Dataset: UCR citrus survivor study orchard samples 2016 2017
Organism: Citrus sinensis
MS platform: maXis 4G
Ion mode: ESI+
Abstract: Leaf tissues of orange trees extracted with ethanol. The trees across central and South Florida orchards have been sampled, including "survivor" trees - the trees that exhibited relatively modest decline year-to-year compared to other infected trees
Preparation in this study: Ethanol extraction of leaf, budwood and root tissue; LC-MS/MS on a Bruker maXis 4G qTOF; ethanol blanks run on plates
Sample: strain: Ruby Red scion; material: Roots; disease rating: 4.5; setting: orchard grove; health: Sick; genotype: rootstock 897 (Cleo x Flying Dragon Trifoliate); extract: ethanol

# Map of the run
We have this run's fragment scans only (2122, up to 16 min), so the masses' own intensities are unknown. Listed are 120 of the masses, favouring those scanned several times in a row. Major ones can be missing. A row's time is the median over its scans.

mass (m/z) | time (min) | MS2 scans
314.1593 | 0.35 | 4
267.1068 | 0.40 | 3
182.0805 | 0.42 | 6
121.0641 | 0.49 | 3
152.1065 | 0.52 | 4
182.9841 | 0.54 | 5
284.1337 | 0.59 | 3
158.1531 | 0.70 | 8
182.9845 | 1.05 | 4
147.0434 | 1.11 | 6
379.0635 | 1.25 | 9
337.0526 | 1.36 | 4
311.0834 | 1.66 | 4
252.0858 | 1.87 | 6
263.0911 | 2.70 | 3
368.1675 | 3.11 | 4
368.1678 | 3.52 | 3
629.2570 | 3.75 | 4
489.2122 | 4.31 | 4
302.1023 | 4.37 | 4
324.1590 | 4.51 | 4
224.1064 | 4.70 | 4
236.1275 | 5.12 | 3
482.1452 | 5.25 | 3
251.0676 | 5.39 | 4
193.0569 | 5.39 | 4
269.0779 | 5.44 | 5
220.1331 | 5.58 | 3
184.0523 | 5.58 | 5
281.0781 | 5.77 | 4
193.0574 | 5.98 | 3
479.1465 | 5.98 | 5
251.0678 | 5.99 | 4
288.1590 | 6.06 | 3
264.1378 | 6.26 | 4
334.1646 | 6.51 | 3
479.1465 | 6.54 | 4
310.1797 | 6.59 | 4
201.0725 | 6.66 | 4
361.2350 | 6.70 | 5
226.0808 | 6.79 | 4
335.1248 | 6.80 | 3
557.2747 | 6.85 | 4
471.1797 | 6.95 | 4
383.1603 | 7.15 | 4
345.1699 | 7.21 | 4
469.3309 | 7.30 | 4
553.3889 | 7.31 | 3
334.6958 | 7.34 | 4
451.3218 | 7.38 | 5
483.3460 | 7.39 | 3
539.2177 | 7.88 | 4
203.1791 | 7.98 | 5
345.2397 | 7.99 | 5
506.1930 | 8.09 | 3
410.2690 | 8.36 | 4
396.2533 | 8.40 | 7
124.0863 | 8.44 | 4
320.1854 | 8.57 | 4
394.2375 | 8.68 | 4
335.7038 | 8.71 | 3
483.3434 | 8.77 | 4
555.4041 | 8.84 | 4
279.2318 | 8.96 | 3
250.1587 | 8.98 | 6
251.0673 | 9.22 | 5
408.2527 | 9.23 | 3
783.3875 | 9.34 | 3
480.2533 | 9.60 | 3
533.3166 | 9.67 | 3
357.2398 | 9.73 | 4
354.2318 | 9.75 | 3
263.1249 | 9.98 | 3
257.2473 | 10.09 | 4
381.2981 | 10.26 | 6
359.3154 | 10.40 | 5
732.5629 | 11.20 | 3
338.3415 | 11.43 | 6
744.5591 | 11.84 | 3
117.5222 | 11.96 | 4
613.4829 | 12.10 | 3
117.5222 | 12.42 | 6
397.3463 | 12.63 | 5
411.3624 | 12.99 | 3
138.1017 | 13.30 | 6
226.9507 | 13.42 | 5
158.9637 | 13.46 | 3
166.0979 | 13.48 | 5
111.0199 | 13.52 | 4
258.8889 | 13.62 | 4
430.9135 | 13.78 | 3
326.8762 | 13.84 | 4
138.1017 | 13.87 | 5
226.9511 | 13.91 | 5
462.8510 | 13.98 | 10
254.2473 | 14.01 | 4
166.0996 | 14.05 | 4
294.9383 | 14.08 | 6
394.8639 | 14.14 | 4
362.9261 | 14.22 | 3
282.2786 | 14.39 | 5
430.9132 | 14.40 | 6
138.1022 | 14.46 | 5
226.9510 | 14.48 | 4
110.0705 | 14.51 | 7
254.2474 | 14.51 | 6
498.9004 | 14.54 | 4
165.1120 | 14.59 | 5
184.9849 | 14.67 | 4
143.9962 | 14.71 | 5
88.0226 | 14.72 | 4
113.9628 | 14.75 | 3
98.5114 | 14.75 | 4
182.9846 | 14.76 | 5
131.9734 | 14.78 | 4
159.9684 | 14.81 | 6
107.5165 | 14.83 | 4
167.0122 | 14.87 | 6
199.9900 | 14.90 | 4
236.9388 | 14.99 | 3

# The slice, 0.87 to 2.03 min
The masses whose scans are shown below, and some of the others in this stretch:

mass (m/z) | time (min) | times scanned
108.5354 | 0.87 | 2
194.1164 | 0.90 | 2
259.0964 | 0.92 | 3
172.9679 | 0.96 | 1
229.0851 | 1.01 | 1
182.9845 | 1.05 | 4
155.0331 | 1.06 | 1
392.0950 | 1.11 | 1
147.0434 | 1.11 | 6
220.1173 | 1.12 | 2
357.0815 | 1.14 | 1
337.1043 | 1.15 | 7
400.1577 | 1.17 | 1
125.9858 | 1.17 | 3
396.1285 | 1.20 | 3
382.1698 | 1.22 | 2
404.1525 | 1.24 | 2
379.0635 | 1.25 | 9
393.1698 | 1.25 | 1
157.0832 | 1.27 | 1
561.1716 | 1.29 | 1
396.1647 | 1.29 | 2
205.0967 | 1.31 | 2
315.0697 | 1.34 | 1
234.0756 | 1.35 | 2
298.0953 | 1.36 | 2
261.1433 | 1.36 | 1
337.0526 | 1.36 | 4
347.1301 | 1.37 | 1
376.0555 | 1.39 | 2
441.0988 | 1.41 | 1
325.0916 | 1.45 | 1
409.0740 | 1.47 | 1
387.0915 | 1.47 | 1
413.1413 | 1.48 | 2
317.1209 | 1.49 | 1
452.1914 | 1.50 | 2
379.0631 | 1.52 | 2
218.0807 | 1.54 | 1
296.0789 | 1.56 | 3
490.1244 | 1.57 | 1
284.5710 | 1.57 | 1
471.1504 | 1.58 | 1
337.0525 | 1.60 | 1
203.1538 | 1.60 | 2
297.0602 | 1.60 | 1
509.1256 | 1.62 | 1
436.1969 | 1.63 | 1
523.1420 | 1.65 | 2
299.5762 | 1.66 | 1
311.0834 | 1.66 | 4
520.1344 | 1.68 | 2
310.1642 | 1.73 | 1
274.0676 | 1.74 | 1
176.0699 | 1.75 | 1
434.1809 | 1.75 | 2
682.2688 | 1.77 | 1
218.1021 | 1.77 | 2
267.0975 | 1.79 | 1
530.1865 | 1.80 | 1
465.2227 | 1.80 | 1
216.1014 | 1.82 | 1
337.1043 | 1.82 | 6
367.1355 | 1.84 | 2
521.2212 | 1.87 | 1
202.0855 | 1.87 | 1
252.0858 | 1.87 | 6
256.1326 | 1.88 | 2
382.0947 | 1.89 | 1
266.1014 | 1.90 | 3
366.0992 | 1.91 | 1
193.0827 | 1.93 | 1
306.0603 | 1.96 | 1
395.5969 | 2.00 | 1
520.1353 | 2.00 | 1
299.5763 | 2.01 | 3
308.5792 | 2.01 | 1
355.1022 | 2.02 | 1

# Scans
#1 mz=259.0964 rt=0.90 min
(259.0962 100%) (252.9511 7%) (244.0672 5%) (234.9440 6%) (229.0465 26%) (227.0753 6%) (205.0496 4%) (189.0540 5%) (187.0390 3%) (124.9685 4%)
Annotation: Ion formula C15H15O4+; adduct and structure open.

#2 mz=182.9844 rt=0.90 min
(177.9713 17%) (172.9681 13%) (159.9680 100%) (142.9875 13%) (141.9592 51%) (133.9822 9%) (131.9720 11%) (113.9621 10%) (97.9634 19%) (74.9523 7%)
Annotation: Likely inorganic or metal-containing ion.

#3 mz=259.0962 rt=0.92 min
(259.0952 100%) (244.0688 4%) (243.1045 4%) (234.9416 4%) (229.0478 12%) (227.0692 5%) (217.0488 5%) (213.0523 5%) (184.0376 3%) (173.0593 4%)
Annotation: Precursor loses CH4O to 227.0692, C3H6 to 217.0488, C2H6O to 213.0523. Ion formula C15H15O4+; adduct and structure open.

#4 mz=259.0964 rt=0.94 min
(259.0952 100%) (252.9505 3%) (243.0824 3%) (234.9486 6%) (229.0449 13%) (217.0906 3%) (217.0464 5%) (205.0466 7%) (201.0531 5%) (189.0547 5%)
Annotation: Ion formula probably C15H15O4+.

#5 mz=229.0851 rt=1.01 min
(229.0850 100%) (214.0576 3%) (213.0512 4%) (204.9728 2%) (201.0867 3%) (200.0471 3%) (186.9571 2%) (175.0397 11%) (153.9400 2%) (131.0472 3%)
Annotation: Ion formula probably C14H13O3+.

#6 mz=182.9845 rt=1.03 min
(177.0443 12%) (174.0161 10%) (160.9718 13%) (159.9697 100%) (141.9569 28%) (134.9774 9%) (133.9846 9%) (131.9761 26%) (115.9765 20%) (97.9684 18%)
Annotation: Likely inorganic or metal-containing ion.

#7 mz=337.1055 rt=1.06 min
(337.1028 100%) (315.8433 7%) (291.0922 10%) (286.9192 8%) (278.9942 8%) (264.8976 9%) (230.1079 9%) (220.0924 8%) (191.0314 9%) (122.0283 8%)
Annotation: Ion formula probably C18H18NaO5+. This scan alone may not settle the call.

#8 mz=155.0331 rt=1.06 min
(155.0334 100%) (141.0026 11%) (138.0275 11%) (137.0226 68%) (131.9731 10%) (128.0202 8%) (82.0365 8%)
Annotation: Precursor loses H2O to 137.0226. Likely formula C7H6O4 ([M+H]+, ion C7H7O4+). This scan alone may not settle the call.
Chance of each structure for C7H6O4 [M+H]+:
- 18% 2,6-Dihydroxybenzoic acid, O=C(O)c1c(O)cccc1O
- 6% 2,5-dihydroxybenzoic acid, O=C(O)c1cc(O)ccc1O
- 5% 2,3-Dihydroxybenzoic acid, O=C(O)c1cccc(O)c1O
- 5% 2,4-Dihydroxybenzoic acid, O=C(O)c1ccc(O)cc1O
- 66% other

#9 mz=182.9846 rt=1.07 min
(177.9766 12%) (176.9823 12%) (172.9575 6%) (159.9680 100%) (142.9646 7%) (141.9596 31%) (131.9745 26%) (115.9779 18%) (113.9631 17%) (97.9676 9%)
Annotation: Likely inorganic or metal-containing ion.

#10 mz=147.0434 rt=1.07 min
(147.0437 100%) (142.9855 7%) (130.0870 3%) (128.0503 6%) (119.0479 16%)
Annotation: Precursor loses CO to 119.0479. Ion formula probably C9H7O2+. Possibly formed in the source.

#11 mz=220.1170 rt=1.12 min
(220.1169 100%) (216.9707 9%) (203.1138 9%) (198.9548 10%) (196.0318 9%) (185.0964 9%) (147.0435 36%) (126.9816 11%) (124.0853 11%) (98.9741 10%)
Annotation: Ion formula C9H18NO5+; adduct and structure open. This scan alone may not settle the call.

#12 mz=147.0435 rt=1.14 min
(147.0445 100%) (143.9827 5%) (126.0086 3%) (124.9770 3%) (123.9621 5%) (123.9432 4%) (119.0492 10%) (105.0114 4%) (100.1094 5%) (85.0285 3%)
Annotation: Precursor loses CO to 119.0492. Ion formula probably C9H7O2+. Possibly formed in the source.

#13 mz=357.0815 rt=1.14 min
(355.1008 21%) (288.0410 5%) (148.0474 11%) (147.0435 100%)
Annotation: Ion formula probably C15H17O10+. This ion alone may not settle the call.

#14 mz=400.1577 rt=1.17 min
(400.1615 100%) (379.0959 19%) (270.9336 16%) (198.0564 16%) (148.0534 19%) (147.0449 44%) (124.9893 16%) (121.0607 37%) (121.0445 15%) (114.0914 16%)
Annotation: Ion formula C18H26NO9+; adduct and structure open. This scan alone may not settle the call.

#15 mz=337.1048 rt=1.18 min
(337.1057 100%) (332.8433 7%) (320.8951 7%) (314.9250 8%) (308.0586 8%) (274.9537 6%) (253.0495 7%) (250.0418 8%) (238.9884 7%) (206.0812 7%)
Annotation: Ion formula probably C18H18NaO5+. This scan alone may not settle the call.

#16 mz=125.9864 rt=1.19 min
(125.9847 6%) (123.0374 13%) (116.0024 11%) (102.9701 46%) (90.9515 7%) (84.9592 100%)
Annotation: Reads as calcium adduct ion (CaC3H4NO2+).

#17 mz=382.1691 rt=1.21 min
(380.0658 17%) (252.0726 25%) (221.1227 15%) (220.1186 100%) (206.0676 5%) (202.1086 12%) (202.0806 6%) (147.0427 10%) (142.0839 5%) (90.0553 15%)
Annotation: [M+H]+ of C16H23N5O6; a weak lead is Zeatin-o-glucoside, CC(=CCNc1ncnc2nc[nH]c12)COC1OC(CO)C(O)C(O)C1O or something close to it. This scan alone may not settle the call.

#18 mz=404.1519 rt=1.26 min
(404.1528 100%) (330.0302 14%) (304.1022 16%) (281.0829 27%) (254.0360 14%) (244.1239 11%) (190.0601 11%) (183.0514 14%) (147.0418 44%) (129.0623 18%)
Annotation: Appears at about the same time as scan 17, and together they fit one molecule, C16H23N5O6, as [M+H]+ there and [M+Na]+ here. So this ion is probably C16H23N5NaO6+.

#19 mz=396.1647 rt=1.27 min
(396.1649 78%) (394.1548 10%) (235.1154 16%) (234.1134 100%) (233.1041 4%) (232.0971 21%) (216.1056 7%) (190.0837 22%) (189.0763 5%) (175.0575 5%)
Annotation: Precursor loses C6H10O5 to 234.1134. Ion formula probably C19H26NO8+.

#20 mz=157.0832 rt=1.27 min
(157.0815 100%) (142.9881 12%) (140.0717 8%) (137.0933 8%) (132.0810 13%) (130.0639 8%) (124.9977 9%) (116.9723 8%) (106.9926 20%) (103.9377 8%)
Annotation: Ion formula C6H14NaO3+; adduct and structure open. This ion alone may not settle the call.

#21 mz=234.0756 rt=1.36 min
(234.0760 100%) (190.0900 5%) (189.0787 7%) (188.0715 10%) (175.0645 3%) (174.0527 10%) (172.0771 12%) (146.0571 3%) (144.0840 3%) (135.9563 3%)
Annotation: Precursor loses C2H4O2 to 174.0527. Ion formula probably C12H12NO4+. This scan alone may not settle the call.

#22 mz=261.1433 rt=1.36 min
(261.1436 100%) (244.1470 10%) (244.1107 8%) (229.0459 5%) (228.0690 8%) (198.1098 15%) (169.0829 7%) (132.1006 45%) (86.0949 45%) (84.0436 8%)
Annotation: Precursor loses C5H7NO3 to 132.1006. [M+H]+ of C11H20N2O5; a weak lead is gamma-Glutamylleucine, CC(C)CC(NC(=O)CCC(N)C(=O)O)C(=O)O or something close to it. Likely class: Carboxylic acids and derivatives.
Chance of each structure for C11H20N2O5 [M+H]+:
- 33% gamma-Glutamylleucine, CC(C)CC(NC(=O)CCC(N)C(=O)O)C(=O)O
- 26% gamma-Glu-Ile, CCC(C)C(NC(=O)CCC(N)C(=O)O)C(=O)O
- 4% 2-[[(4S)-4-amino-4-carboxybutanoyl]amino]hexanoic acid, CCCCC(NC(=O)CCC(N)C(=O)O)C(=O)O
- 37% other

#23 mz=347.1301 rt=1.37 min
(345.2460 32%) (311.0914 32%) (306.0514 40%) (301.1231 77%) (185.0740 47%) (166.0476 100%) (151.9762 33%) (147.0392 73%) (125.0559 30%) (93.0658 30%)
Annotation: Precursor loses CH2O2 to 301.1231.

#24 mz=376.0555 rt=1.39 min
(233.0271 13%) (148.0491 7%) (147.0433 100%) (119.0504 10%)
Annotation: No confident match or formula.

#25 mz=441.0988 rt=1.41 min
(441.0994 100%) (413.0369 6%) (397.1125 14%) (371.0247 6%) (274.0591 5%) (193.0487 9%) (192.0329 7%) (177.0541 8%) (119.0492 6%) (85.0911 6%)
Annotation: Ion formula probably C17H22NaO12+. This scan alone may not settle the call.

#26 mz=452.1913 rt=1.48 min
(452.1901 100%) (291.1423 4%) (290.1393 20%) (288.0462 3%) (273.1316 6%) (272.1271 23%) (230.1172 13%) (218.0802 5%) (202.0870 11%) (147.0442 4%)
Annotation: Precursor loses C6H10O5 to 290.1393, C6H12O6 to 272.1271. Likely formula C22H29NO9 ([M+H]+, ion C22H30NO9+). Likely class: Quinolines and derivatives.

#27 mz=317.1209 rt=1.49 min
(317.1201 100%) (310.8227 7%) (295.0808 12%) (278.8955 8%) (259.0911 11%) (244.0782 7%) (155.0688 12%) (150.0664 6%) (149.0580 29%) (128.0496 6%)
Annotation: Precursor loses C6H10O5 to 155.0688. Low-mass fragments fit 128.0496 C9H6N+.

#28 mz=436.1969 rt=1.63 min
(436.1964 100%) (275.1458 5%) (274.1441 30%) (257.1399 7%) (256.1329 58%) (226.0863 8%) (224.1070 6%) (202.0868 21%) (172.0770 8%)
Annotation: Likely formula C22H29NO8 ([M+H]+, ion C22H30NO8+). Likely class: Quinolines and derivatives.

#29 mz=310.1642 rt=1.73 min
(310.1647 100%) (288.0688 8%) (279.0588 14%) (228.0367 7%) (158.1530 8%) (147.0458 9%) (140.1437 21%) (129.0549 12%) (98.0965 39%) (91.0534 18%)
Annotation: Low-mass fragments fit 140.1437 C9H18N+, 98.0965 C6H12N+. Ranked ion formulas (unconfirmed): C16H24NO5+, score 0.23.

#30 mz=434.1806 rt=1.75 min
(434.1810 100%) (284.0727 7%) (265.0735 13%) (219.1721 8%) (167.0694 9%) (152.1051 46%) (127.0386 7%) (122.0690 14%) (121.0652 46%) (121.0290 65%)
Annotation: Low-mass fragments fit 121.0652 C8H9O+.

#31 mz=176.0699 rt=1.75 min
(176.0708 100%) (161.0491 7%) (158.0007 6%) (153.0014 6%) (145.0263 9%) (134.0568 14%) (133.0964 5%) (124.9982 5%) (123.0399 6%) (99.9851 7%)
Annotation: Precursor loses CH5N to 145.0263. Ion formula C10H10NO2+; adduct and structure open. This scan alone may not settle the call.

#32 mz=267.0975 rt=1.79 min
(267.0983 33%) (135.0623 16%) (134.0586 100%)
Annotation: Ion formula probably C12H15N2O5+.

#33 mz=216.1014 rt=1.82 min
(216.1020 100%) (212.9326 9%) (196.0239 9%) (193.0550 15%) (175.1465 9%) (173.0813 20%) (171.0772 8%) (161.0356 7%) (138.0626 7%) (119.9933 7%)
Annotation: Ion formula probably C13H14NO2+.

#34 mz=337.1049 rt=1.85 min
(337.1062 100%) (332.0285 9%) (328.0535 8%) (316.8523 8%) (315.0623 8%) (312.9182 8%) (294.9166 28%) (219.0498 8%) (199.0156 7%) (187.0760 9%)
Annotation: Ion formula probably C18H18NaO5+. This scan alone may not settle the call.

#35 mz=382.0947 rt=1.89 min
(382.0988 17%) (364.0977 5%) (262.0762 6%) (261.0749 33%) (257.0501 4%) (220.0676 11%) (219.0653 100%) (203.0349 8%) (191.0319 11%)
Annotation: Ion formula probably C17H20NO7S+.

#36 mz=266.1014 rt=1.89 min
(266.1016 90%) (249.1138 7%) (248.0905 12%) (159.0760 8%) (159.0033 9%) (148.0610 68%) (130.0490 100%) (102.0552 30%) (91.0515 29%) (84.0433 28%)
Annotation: Precursor loses H2O to 248.0905. Likely formula C13H15NO5 ([M+H]+, ion C13H16NO5+). This scan alone may not settle the call.
Chance of each structure for C13H15NO5 [M+H]+:
- 28% N-Phenylacetylglutamic acid, O=C(O)CCC(NC(=O)Cc1ccccc1)C(=O)O
- 72% other

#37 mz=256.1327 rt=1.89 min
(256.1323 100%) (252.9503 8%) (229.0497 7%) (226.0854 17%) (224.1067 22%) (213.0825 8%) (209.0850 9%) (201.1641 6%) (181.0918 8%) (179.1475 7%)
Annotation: Precursor loses CH4O to 224.1067. Ion formula probably C16H18NO2+.

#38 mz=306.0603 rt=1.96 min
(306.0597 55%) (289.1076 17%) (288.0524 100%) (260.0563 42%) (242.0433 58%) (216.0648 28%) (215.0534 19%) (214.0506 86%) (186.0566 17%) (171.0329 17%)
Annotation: Precursor loses CH2O2 + H2O to 242.0433. Ion formula probably C14H12NO7+. This scan alone may not settle the call.

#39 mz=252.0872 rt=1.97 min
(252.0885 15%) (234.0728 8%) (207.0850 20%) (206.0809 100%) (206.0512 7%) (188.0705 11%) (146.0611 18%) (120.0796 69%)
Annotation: Precursor loses CH2O2 to 206.0809, CH2O2 + H2O to 188.0705. Likely formula C12H13NO5 ([M+H]+, ion C12H14NO5+). This scan alone may not settle the call.
Chance of each structure for C12H13NO5 [M+H]+:
- 30% n-carboxyacetyl-d-phenylalanine, O=C(O)CC(=O)NC(Cc1ccccc1)C(=O)O
- 3% 2-[(2-methoxy-2-oxoacetyl)amino]-3-phenylpropanoic acid, COC(=O)C(=O)NC(Cc1ccccc1)C(=O)O (in silico)
- 67% other

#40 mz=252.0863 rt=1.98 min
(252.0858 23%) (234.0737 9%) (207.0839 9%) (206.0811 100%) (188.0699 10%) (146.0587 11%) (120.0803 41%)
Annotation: Precursor loses CH2O2 to 206.0811, CH2O2 + H2O to 188.0699. [M+H]+ of C12H13NO5, probably n-carboxyacetyl-d-phenylalanine, O=C(O)CC(=O)NC(Cc1ccccc1)C(=O)O. Likely class: Carboxylic acids and derivatives.
Chance of each structure for C12H13NO5 [M+H]+:
- 74% n-carboxyacetyl-d-phenylalanine, O=C(O)CC(=O)NC(Cc1ccccc1)C(=O)O
- 26% other

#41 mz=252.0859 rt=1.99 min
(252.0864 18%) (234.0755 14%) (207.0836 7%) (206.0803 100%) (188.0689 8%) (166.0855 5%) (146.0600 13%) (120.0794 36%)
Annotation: Precursor loses H2O to 234.0755, CH2O2 to 206.0803. [M+H]+ of C12H13NO5, probably n-carboxyacetyl-d-phenylalanine, O=C(O)CC(=O)NC(Cc1ccccc1)C(=O)O. Likely class: Carboxylic acids and derivatives.
Chance of each structure for C12H13NO5 [M+H]+:
- 73% n-carboxyacetyl-d-phenylalanine, O=C(O)CC(=O)NC(Cc1ccccc1)C(=O)O
- 27% other

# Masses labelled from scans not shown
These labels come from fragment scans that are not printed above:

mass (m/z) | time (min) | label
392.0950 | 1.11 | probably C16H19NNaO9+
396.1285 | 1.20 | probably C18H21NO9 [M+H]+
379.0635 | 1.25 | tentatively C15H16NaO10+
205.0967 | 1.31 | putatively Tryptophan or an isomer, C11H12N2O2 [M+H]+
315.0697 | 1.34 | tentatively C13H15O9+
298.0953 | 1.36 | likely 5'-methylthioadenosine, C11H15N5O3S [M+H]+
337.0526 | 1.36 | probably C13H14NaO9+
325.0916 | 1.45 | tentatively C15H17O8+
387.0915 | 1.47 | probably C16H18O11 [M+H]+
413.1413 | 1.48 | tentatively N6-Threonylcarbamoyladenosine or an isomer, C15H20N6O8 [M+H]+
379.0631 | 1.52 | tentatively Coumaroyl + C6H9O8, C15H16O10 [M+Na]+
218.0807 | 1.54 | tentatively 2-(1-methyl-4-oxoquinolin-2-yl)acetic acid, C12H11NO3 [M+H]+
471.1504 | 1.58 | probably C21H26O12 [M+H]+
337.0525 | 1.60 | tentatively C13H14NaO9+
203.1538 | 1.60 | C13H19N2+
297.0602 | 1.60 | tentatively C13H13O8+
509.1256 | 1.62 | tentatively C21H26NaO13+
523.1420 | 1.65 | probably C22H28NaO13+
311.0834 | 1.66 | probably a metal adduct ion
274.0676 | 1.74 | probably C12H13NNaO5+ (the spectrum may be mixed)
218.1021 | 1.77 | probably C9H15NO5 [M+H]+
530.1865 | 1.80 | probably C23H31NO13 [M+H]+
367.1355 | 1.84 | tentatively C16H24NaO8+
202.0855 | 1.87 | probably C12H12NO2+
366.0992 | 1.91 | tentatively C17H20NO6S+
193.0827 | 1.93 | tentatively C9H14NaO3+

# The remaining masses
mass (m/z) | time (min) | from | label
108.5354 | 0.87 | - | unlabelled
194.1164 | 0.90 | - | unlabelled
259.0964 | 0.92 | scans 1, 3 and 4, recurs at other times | probably C15H15O4+ (perhaps background, or a peak's tail)
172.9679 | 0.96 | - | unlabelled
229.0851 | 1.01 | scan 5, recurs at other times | tentatively C14H13O3+ (perhaps background, or a peak's tail)
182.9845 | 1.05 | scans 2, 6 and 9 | probably an inorganic or metal-containing ion
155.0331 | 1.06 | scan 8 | probably C7H6O4 [M+H]+
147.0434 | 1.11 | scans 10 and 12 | tentatively C9H7O2+
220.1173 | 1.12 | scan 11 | probably C9H18NO5+
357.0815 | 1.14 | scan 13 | tentatively C15H17O10+
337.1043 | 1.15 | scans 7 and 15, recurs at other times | tentatively C18H18NaO5+ (perhaps background, or a peak's tail)
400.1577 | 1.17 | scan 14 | probably C18H26NO9+
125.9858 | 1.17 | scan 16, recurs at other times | probably a calcium adduct ion (perhaps background, or a peak's tail)
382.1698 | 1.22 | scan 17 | tentatively Zeatin-o-glucoside or an isomer, C16H23N5O6 [M+H]+
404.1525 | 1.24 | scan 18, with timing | probably [M+Na]+ of the molecule that gives 382.1698 (tentatively Zeatin-o-glucoside or an isomer)
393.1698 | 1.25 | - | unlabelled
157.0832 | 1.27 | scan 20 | probably C6H14NaO3+
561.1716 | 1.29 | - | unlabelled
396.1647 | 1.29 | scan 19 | tentatively C19H26NO8+
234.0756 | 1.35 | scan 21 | tentatively C12H12NO4+
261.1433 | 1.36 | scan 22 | tentatively gamma-Glutamylleucine or an isomer, C11H20N2O5 [M+H]+
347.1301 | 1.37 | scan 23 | unlabelled
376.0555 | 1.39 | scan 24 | unlabelled
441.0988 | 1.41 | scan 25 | tentatively C17H22NaO12+
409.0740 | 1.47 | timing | probably [M+Na]+ of the molecule that gives 387.0915 (C16H18O11)
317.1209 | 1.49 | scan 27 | unlabelled
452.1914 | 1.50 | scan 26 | probably C22H29NO9 [M+H]+
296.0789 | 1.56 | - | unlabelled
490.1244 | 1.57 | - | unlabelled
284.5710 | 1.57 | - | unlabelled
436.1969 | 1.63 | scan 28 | probably C22H29NO8 [M+H]+
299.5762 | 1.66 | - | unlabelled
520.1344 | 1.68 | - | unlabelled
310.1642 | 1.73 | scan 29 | unlabelled
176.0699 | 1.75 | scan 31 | probably C10H10NO2+
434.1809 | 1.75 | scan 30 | unlabelled
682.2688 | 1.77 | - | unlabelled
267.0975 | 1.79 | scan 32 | tentatively C12H15N2O5+
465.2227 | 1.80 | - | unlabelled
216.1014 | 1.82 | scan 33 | tentatively C13H14NO2+
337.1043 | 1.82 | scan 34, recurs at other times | tentatively C18H18NaO5+ (perhaps background, or a peak's tail)
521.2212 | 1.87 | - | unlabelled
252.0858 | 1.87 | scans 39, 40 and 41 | likely n-carboxyacetyl-d-phenylalanine, C12H13NO5 [M+H]+
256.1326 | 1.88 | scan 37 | tentatively C16H18NO2+
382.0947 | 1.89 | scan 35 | tentatively C17H20NO7S+
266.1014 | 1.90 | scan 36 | probably C13H15NO5 [M+H]+
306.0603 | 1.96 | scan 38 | tentatively C14H12NO7+
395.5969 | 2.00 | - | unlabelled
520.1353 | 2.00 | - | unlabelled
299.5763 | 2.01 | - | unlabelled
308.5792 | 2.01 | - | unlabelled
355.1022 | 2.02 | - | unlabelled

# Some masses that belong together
- At 1.22 min, 2 masses probably come from one molecule, tentatively Zeatin-o-glucoside or an isomer (C16H23N5O6): 382.1698 [M+H]+ and 404.1525 [M+Na]+.
- At 1.47 min, 2 masses probably come from one molecule, C16H18O11: 387.0915 [M+H]+ and 409.0740 [M+Na]+.